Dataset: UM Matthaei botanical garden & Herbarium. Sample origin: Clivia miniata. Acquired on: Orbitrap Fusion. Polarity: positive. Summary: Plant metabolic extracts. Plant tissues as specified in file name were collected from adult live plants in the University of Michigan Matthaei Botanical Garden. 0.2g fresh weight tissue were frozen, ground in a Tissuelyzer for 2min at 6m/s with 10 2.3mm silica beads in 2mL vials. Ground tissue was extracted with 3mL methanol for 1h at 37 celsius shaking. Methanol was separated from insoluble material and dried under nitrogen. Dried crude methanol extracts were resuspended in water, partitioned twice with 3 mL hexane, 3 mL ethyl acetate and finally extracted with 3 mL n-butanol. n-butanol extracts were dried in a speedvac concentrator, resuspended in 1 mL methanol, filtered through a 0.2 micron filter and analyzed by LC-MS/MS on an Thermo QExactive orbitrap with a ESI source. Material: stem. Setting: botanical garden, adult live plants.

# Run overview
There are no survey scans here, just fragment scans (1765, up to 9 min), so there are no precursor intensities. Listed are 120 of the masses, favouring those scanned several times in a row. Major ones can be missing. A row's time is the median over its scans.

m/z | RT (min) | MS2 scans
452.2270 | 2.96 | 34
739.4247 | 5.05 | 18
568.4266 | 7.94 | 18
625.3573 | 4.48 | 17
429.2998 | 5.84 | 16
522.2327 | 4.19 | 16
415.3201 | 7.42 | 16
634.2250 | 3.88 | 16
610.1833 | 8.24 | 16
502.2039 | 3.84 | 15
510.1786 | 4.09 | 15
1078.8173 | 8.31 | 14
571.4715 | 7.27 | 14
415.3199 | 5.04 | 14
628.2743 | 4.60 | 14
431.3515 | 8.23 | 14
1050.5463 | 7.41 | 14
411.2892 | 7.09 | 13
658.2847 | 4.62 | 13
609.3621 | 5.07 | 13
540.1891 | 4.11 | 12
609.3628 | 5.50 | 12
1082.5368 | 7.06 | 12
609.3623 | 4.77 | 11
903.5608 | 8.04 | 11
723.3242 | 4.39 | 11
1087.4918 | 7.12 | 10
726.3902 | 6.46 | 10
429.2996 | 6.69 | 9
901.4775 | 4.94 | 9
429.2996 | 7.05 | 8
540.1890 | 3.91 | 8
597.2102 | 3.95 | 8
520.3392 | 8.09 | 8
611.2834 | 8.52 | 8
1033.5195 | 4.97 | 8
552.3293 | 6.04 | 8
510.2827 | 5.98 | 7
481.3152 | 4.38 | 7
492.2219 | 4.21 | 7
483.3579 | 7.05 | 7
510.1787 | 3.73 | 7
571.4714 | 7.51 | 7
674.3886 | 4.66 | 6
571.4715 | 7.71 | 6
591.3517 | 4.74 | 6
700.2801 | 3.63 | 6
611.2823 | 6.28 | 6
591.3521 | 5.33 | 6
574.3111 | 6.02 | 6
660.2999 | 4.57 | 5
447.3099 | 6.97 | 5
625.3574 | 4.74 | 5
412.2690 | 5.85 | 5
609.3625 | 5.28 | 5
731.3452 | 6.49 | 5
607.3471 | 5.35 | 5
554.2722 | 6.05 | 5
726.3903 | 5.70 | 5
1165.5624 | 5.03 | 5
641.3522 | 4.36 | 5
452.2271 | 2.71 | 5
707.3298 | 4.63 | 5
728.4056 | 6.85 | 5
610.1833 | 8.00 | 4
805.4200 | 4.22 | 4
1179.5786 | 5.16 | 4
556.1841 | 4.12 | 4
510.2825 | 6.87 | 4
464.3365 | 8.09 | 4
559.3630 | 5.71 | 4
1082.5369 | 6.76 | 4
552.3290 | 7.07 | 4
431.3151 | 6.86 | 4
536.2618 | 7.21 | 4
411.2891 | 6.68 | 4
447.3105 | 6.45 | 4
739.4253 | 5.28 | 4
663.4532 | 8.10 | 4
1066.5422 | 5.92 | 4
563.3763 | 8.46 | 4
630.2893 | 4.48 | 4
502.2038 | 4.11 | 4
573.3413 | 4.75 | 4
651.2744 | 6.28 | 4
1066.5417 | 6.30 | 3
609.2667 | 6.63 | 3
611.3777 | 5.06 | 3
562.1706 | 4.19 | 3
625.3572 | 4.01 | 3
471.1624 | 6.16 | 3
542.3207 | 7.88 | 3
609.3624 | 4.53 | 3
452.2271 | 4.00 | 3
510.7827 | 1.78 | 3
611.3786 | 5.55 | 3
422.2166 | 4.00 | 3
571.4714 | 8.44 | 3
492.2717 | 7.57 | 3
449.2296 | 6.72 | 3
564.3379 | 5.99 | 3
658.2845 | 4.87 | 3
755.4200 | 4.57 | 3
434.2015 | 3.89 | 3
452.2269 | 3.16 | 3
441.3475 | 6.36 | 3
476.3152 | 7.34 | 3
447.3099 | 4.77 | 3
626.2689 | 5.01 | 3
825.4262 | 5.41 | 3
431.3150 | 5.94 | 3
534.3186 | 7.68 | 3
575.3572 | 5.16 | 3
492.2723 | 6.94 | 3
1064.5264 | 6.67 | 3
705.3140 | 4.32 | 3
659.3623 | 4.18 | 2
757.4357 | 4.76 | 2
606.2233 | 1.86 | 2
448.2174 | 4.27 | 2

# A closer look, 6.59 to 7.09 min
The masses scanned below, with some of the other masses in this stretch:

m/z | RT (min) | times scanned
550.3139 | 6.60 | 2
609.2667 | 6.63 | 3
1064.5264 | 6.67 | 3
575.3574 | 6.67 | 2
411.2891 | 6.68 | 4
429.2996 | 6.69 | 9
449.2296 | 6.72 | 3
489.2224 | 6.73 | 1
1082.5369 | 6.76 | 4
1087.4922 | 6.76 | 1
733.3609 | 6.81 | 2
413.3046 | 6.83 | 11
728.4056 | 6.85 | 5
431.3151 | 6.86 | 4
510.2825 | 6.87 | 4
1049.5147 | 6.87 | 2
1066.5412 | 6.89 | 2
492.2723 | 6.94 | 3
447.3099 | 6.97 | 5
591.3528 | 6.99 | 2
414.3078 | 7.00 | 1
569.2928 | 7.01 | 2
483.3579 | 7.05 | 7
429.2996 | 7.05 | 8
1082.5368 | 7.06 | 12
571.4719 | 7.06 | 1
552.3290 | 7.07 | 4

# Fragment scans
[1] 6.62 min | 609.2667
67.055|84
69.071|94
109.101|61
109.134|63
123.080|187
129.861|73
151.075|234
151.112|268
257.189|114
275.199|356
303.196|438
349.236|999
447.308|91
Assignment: By mass alone: 109.101 C8H13+, 69.071 C5H9+, 67.055 C5H7+. Tentative formulas, best first: C32H42NaO10+, score 0.45.

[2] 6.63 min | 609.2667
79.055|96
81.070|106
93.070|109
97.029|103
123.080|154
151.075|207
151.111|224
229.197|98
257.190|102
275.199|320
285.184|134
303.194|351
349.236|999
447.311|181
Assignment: By mass alone: 97.029 C5H5O2+, 93.070 C7H9+, 81.070 C6H9+, 79.055 C6H7+.

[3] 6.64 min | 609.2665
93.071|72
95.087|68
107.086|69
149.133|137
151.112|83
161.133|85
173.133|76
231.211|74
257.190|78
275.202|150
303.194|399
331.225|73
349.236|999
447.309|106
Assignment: Tentative composition C32H42NaO10+.
Peaks:
  m/z 93.071 C7H9+
  m/z 95.087 C7H11+
  m/z 107.086 C8H11+
  m/z 149.133 C11H17+
  m/z 151.112 C10H15O+
  m/z 161.133 C12H17+
  m/z 173.133 C13H17+
  m/z 231.211 C17H27+
  m/z 257.190 C18H25O+
  m/z 275.202 C18H27O2+
  m/z 303.194 C17H28NaO3+
  m/z 331.225 C19H32NaO3+

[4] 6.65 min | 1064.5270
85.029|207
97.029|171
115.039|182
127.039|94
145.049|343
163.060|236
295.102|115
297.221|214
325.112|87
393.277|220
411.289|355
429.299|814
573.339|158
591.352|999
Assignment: Tentatively CC1CCC2(OC1)OC1CC3C4CC=C5CC(OC6OC(CO)C(OC7OC(CO)C(O)C(OC8OCC(O)C(O)C8O)C7OC7OC(CO)C(O)C(O)C7O)C(O)C6O)CCC5(C)C4CC(=O)C3(C)C1C2C or a related isomer (C50H78O23, [M+NH4]+).
Peaks:
  m/z 85.029 C4H5O2+
  m/z 97.029 C5H5O2+
  m/z 115.039 C5H7O3+
  m/z 127.039 C6H7O3+
  m/z 145.049 C6H9O4+
  m/z 163.060 C6H11O5+
  m/z 295.102 C11H19O9+
  m/z 297.221 C21H29O+
  m/z 325.112 C12H21O10+
  m/z 411.289 C27H39O3+
  m/z 429.299 C27H41O4+
  m/z 591.352 C33H51O9+

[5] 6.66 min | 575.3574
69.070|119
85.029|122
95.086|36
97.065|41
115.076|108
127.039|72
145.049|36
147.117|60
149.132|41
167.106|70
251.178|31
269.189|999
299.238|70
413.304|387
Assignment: Composition C33H51O8+; not identified further.
Chance of each structure:
  CC1=C(CCC(C)COC2OC(CO)C(O)C(O)C2O)OC2CC3C4CCC5=CC(=O)CCC5(C)C4CCC3(C)C12 as [M+H]+ 0.08
  CC(CCC1(O)OC2CC3C4CCC5=CC(=O)CCC5(C)C4CCC3(C)C2C1C)COC1OC(CO)C(O)C(O)C1O as [M+H-H2O]+ 0.04
  other 0.88
Peaks:
  m/z 69.070 C5H9+
  m/z 85.029 C4H5O2+
  m/z 97.065 C6H9O+
  m/z 115.076 C6H11O2+
  m/z 127.039 C6H7O3+
  m/z 147.117 C11H15+
  m/z 149.132 C11H17+
  m/z 167.106 C10H15O2+
  m/z 269.189 C19H25O+
  m/z 299.238 C21H31O+
  m/z 413.304 C27H41O3+ (loss of C6H10O5)

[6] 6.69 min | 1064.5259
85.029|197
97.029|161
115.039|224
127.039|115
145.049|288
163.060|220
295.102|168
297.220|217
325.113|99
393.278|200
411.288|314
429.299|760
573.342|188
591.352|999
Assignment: Tentatively CC1CCC2(OC1)OC1CC3C4CC=C5CC(OC6OC(CO)C(OC7OC(CO)C(O)C(OC8OCC(O)C(O)C8O)C7OC7OC(CO)C(O)C(O)C7O)C(O)C6O)CCC5(C)C4CC(=O)C3(C)C1C2C or a related isomer (C50H78O23, [M+NH4]+).
Peaks:
  m/z 85.029 C4H5O2+
  m/z 97.029 C5H5O2+
  m/z 115.039 C5H7O3+
  m/z 127.039 C6H7O3+
  m/z 145.049 C6H9O4+
  m/z 163.060 C6H11O5+
  m/z 295.102 C11H19O9+
  m/z 297.220 C21H29O+
  m/z 325.113 C12H21O10+
  m/z 393.278 C27H37O2+
  m/z 411.288 C27H39O3+
  m/z 429.299 C27H41O4+
  m/z 591.352 C33H51O9+

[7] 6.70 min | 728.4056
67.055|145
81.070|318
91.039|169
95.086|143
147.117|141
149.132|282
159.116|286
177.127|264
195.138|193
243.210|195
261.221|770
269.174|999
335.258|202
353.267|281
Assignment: By mass alone: 159.116 C12H15+, 149.132 C11H17+, 147.117 C11H15+, 95.086 C7H11+, 91.039 C3H7O3+, 81.070 C6H9+, 67.055 C5H7+.

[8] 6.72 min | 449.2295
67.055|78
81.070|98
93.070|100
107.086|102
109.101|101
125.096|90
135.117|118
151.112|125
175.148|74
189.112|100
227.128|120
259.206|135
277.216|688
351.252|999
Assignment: Precursor loses H3PO4 to 351.252. By mass alone: 135.117 C10H15+, 109.101 C8H13+, 107.086 C8H11+, 93.070 C7H9+, 81.070 C6H9+, 67.055 C5H7+. Tentative formulas, best first: C21H38O8P+, score 0.35.

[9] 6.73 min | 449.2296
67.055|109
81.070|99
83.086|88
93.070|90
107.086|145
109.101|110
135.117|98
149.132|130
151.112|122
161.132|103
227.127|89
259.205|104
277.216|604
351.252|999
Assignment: Precursor loses H3PO4 to 351.252. By mass alone: 161.132 C12H17+, 149.132 C11H17+, 135.117 C10H15+, 109.101 C8H13+, 107.086 C8H11+, 93.070 C7H9+, 83.086 C6H11+, 81.070 C6H9+, 67.055 C5H7+. Tentative formulas, best first: C21H38O8P+, score 0.35.

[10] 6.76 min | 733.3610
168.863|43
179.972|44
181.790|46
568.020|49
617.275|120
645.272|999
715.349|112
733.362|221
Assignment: Tentative composition C43H49N4O7+.
Chance of each structure for C43H48N4O7 [M+H]+:
  COC(=O)C1=C2Nc3ccccc3C23CCN2CC4(CC5CC67CC(=O)OC6CCN6CCC8(c9cccc(OC)c9N(C4)C58O)C67)C4OCCC4(C1)C23 0.42
  Globospiramine, COC(=O)C1=C2Nc3ccccc3C23CCN2C(O)C4(CC5CC67CC(=O)OC6CCN6CCC8(c9cccc(OC)c9N(C4)C58)C67)C4OCCC4(C1)C23 0.07
  other 0.51
Peaks:
  m/z 617.275 C37H37N4O5+ (loss of C6H12O2)
  m/z 645.272 C38H37N4O6+ (loss of C5H12O)
  m/z 715.349 C43H47N4O6+ (loss of H2O)
  m/z 733.362 C43H49N4O7+ precursor

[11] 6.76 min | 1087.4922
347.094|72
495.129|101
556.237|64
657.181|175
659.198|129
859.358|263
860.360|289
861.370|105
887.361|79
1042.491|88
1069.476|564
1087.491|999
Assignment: Tentative composition C50H80NaO24+. A better scan would help confirm this.

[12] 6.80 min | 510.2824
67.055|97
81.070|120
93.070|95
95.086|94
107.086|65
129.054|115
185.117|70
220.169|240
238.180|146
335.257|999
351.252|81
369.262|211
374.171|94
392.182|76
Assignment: Tentative composition C23H45NO9P+. This ion alone may not settle the call.
Peaks:
  m/z 67.055 C5H7+
  m/z 81.070 C6H9+
  m/z 93.070 C7H9+
  m/z 95.086 C7H11+
  m/z 107.086 C8H11+
  m/z 129.054 C6H9O3+
  m/z 185.117 C10H17O3+
  m/z 220.169 C14H22NO+
  m/z 238.180 C14H24NO2+
  m/z 335.257 C21H35O3+
  m/z 351.252 C21H35O4+
  m/z 369.262 C21H37O5+ (loss of C2H8NO4P)
  m/z 392.182 C17H31NO7P+ (loss of C6H14O2)

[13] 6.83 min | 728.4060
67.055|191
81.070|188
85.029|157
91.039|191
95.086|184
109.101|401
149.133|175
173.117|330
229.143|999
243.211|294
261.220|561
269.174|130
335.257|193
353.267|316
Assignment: By mass alone: 149.133 C11H17+, 109.101 C8H13+, 95.086 C7H11+, 91.039 C3H7O3+, 85.029 C4H5O2+, 81.070 C6H9+, 67.055 C5H7+.

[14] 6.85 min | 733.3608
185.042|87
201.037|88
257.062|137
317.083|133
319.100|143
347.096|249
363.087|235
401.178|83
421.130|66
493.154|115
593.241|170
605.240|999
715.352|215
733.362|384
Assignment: Level 4: C41H45FN8O4 | [M+H]+.
Peaks:
  m/z 257.062 C15H10FO3+
  m/z 593.241 C32H30FN8O3+ (loss of C9H16O)
  m/z 605.240 C33H30FN8O3+ (loss of C8H16O)
  m/z 715.352 C41H44FN8O3+ (loss of H2O)
  m/z 733.362 C41H46FN8O4+ precursor

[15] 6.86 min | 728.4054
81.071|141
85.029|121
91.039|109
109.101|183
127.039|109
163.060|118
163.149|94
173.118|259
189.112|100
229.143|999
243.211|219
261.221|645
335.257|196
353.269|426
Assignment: By mass alone: 173.118 C9H17O3+, 163.149 C12H19+, 109.101 C8H13+, 91.039 C3H7O3+, 85.029 C4H5O2+, 81.071 C6H9+.

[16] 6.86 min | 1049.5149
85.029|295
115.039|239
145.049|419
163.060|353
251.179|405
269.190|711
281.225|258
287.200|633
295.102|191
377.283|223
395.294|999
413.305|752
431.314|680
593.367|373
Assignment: Composition C50H81O23+; not identified further.
Peaks:
  m/z 85.029 C4H5O2+
  m/z 115.039 C5H7O3+
  m/z 145.049 C6H9O4+
  m/z 163.060 C6H11O5+
  m/z 251.179 C19H23+
  m/z 269.190 C19H25O+
  m/z 281.225 C21H29+
  m/z 287.200 C19H27O2+
  m/z 295.102 C11H19O9+
  m/z 377.283 C27H37O+
  m/z 395.294 C27H39O2+
  m/z 413.305 C27H41O3+
  m/z 593.367 C33H53O9+

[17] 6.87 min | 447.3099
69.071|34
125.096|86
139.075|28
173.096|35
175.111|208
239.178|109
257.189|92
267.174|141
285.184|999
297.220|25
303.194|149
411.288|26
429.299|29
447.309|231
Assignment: C27H43O5+; most likely C27H42O5 as [M+H]+. No structure assigned.
Peaks:
  m/z 125.096 C8H13O+
  m/z 175.111 C12H15O+
  m/z 257.189 C18H25O+ (loss of C9H18O4)
  m/z 285.184 C19H25O2+ (loss of C8H18O3)
  m/z 303.194 C19H27O3+ (loss of C8H16O2)
  m/z 447.309 C27H43O5+ precursor

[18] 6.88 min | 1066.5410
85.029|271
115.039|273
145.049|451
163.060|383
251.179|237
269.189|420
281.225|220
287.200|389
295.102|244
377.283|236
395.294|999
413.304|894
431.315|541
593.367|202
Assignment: Tentatively Terrestrosin D, CC1CCC2(OC1)OC1CC3C4CCC5CC(OC6OC(CO)C(OC7OC(CO)C(O)C(OC8OCC(O)C(O)C8O)C7OC7OC(CO)C(O)C(O)C7O)C(O)C6O)CCC5(C)C4CC(=O)C3(C)C1C2C or a related isomer (C50H80O23, [M+NH4]+).
Peaks:
  m/z 85.029 C4H5O2+
  m/z 115.039 C5H7O3+
  m/z 145.049 C6H9O4+
  m/z 163.060 C6H11O5+
  m/z 251.179 C19H23+
  m/z 269.189 C19H25O+
  m/z 281.225 C21H29+
  m/z 287.200 C19H27O2+
  m/z 295.102 C11H19O9+
  m/z 377.283 C27H37O+
  m/z 395.294 C27H39O2+
  m/z 413.304 C27H41O3+
  m/z 431.315 C27H43O4+
  m/z 593.367 C33H53O9+

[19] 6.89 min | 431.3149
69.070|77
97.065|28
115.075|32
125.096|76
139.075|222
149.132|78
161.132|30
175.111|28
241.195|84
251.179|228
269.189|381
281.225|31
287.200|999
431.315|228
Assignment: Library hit: Ruscogenin; C27H42O4; [M+H]+; CC1CCC2(OC1)OC1CC3C4CC=C5CC(O)CC(O)C5(C)C4CCC3(C)C1C2C.
Peaks:
  m/z 69.070 C5H9+
  m/z 139.075 C8H11O2+
  m/z 149.132 C11H17+
  m/z 241.195 C18H25+ (loss of C9H18O4)
  m/z 269.189 C19H25O+ (loss of C8H18O3)
  m/z 287.200 C19H27O2+ (loss of C8H16O2)
  m/z 431.315 C27H43O4+ precursor

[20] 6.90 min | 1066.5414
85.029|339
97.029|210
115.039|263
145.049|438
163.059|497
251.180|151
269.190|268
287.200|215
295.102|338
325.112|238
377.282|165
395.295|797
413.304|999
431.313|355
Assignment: Tentatively Terrestrosin D, CC1CCC2(OC1)OC1CC3C4CCC5CC(OC6OC(CO)C(OC7OC(CO)C(O)C(OC8OCC(O)C(O)C8O)C7OC7OC(CO)C(O)C(O)C7O)C(O)C6O)CCC5(C)C4CC(=O)C3(C)C1C2C or a related isomer (C50H80O23, [M+NH4]+).
Peaks:
  m/z 85.029 C4H5O2+
  m/z 97.029 C5H5O2+
  m/z 115.039 C5H7O3+
  m/z 145.049 C6H9O4+
  m/z 163.059 C6H11O5+
  m/z 251.180 C19H23+
  m/z 269.190 C19H25O+
  m/z 287.200 C19H27O2+
  m/z 295.102 C11H19O9+
  m/z 325.112 C12H21O10+
  m/z 395.295 C27H39O2+
  m/z 413.304 C27H41O3+

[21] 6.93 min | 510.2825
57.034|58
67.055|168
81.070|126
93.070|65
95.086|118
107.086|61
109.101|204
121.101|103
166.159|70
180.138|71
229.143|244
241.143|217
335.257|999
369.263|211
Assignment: Tentative composition C23H45NO9P+. This ion alone may not settle the call.
Peaks:
  m/z 57.034 C3H5O+
  m/z 67.055 C5H7+
  m/z 81.070 C6H9+
  m/z 93.070 C7H9+
  m/z 95.086 C7H11+
  m/z 107.086 C8H11+
  m/z 109.101 C8H13+
  m/z 121.101 C9H13+
  m/z 166.159 C11H20N+
  m/z 180.138 C11H18NO+
  m/z 229.143 C12H21O4+
  m/z 241.143 C13H21O4+
  m/z 335.257 C21H35O3+
  m/z 369.263 C21H37O5+ (loss of C2H8NO4P)

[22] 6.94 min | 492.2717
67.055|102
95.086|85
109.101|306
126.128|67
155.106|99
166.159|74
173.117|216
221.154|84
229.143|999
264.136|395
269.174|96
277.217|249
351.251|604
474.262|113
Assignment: Tentatively the lipid LPE 18:3;O (C23H42NO8P, [M+H]+). A better scan would help confirm this.
Peaks:
  m/z 67.055 C5H7+
  m/z 95.086 C7H11+
  m/z 109.101 C8H13+
  m/z 126.128 C8H16N+
  m/z 155.106 C9H15O2+
  m/z 166.159 C11H20N+
  m/z 173.117 C9H17O3+
  m/z 221.154 C14H21O2+
  m/z 229.143 C12H21O4+
  m/z 264.136 C11H23NO4P+
  m/z 269.174 C15H25O4+
  m/z 277.217 C18H29O2+
  m/z 474.262 C23H41NO7P+ (loss of H2O)

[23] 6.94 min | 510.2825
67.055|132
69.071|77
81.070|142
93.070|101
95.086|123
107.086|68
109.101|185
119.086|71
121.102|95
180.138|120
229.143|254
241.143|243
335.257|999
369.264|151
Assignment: Precursor loses C2H8NO4P to 369.264. Tentative formulas, best first: C23H45NO9P+, score 0.64; C30H40NO6+, score 0.10. The first would be C23H44NO9P as [M+H]+. Assuming C23H45NO9P+: assigned ions: 369.264 C21H37O5+, 335.257 C21H35O3+, 241.143 C13H21O4+, 229.143 C12H21O4+, 180.138 C11H18NO+, 121.102 C9H13+, 119.086 C9H11+, 109.101 C8H13+, 107.086 C8H11+, 95.086 C7H11+, 93.070 C7H9+, 81.070 C6H9+, 69.071 C5H9+, 67.055 C5H7+.

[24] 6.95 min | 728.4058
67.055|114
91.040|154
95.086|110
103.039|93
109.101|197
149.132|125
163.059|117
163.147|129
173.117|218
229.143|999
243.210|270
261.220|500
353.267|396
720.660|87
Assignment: By mass alone: 149.132 C11H17+, 109.101 C8H13+, 103.039 C4H7O3+, 95.086 C7H11+, 91.040 C3H7O3+, 67.055 C5H7+.

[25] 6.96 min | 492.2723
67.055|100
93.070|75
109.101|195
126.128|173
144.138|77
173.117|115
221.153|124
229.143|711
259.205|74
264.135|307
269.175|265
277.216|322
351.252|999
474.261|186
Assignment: Tentatively the lipid LPE 18:3;O (C23H42NO8P, [M+H]+). A better scan would help confirm this.
Peaks:
  m/z 67.055 C5H7+
  m/z 93.070 C7H9+
  m/z 109.101 C8H13+
  m/z 126.128 C8H16N+
  m/z 144.138 C8H18NO+
  m/z 173.117 C9H17O3+
  m/z 221.153 C14H21O2+
  m/z 229.143 C12H21O4+
  m/z 259.205 C18H27O+
  m/z 264.135 C11H23NO4P+
  m/z 269.175 C15H25O4+
  m/z 277.216 C18H29O2+
  m/z 351.252 C21H35O4+ (loss of C2H8NO4P)
  m/z 474.261 C23H41NO7P+ (loss of H2O)

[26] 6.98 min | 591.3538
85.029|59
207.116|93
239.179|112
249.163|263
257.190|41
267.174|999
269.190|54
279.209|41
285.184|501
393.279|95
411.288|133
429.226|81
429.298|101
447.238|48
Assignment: C33H51O9+; most likely C33H50O9 as [M+H]+. No structure assigned.
Peaks:
  m/z 85.029 C4H5O2+
  m/z 207.116 C16H15+
  m/z 239.179 C18H23+
  m/z 249.163 C19H21+
  m/z 257.190 C18H25O+
  m/z 267.174 C19H23O+
  m/z 269.190 C19H25O+
  m/z 285.184 C19H25O2+
  m/z 393.279 C27H37O2+ (loss of C6H14O7)
  m/z 411.288 C27H39O3+ (loss of C6H12O6)
  m/z 429.226 C25H33O6+ (loss of C8H18O3)
  m/z 447.238 C25H35O7+ (loss of C8H16O2)

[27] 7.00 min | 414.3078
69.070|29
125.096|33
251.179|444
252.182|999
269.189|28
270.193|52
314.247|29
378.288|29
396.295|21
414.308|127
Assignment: Composition C27H41O3+; not identified further. The selected precursor is its M+1 isotope peak.

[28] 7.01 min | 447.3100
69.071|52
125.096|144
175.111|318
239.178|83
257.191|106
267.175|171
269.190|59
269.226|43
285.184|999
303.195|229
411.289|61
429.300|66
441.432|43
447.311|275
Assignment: Composition C27H43O5+; not identified further.
Peaks:
  m/z 69.071 C5H9+
  m/z 125.096 C8H13O+
  m/z 175.111 C12H15O+
  m/z 239.178 C18H23+
  m/z 257.191 C18H25O+ (loss of C9H18O4)
  m/z 269.190 C19H25O+ (loss of C8H18O4)
  m/z 269.226 C20H29+ (loss of C7H14O5)
  m/z 285.184 C19H25O2+ (loss of C8H18O3)
  m/z 303.195 C19H27O3+ (loss of C8H16O2)
  m/z 411.289 C27H39O3+ (loss of 2 H2O)
  m/z 429.300 C27H41O4+ (loss of H2O)
  m/z 447.311 C27H43O5+ precursor

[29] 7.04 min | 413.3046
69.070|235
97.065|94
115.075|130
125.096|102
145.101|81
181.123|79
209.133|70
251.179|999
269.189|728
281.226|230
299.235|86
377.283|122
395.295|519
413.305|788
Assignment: Composition C27H41O3+; not identified further.
Peaks:
  m/z 69.070 C5H9+
  m/z 97.065 C6H9O+
  m/z 115.075 C6H11O2+
  m/z 125.096 C8H13O+
  m/z 145.101 C11H13+
  m/z 181.123 C11H17O2+
  m/z 209.133 C16H17+
  m/z 251.179 C19H23+ (loss of C8H18O3)
  m/z 269.189 C19H25O+ (loss of C8H16O2)
  m/z 281.226 C21H29+ (loss of C6H12O3)
  m/z 377.283 C27H37O+ (loss of 2 H2O)
  m/z 395.295 C27H39O2+ (loss of H2O)
  m/z 413.305 C27H41O3+ precursor

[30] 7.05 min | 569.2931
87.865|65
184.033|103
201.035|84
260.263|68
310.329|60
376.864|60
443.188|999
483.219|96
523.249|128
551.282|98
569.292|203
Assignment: Tentative composition C29H45O11+. A better scan would help confirm this.

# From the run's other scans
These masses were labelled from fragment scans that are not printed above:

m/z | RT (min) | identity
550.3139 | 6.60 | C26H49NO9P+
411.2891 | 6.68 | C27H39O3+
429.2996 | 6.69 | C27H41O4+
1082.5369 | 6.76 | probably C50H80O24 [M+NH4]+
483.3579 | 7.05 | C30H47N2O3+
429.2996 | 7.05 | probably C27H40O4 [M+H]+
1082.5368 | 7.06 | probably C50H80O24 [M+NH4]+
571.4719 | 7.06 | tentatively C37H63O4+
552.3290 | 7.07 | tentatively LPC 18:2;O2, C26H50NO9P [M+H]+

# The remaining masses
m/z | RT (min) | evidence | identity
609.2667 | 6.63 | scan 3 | tentatively C32H42NaO10+
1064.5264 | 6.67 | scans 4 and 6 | tentatively CC1CCC2(OC1)OC1CC3C4CC=C5CC(OC6OC(CO)C(OC7OC(CO)C(O)C(OC8OCC(O)C(O)C8O)C7OC7OC(CO)C(O)C(O)C7O)C(O)C6O)CCC5(C)C4CC(=O)C3(C)C1C2C or an isomer, C50H78O23 [M+NH4]+
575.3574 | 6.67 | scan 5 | C33H51O8+
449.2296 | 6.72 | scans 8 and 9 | unlabelled
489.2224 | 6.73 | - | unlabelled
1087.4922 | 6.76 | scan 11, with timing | probably [M+Na]+ of the molecule that gives 1082.5369 (C50H80O24)
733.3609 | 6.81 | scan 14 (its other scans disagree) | probably C41H45FN8O4 [M+H]+
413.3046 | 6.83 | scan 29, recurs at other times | C27H41O3+ (perhaps background, or a peak's tail)
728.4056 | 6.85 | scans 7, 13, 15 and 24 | unlabelled
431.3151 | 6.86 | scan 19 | putatively Ruscogenin, C27H42O4 [M+H]+
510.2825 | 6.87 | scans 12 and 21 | tentatively C23H45NO9P+
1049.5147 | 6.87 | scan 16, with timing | probably [M+H]+ of the molecule that gives 1066.5412 (tentatively Terrestrosin D or an isomer)
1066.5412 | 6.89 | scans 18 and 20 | tentatively Terrestrosin D or an isomer, C50H80O23 [M+NH4]+
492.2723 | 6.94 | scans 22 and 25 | tentatively LPE 18:3;O, C23H42NO8P [M+H]+
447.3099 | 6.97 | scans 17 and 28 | probably C27H42O5 [M+H]+
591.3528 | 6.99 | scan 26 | probably C33H50O9 [M+H]+
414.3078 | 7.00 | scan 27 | perhaps an isotope peak of C27H41O3+
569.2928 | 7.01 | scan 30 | tentatively C29H45O11+

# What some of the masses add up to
- At 6.76 min, 2 masses probably come from one molecule, C50H80O24: 1082.5369 [M+NH4]+ and 1087.4922 [M+Na]+.
- At 6.89 min, 2 masses probably come from one molecule, tentatively Terrestrosin D or an isomer (C50H80O23): 1066.5412 [M+NH4]+ and 1049.5147 [M+H]+.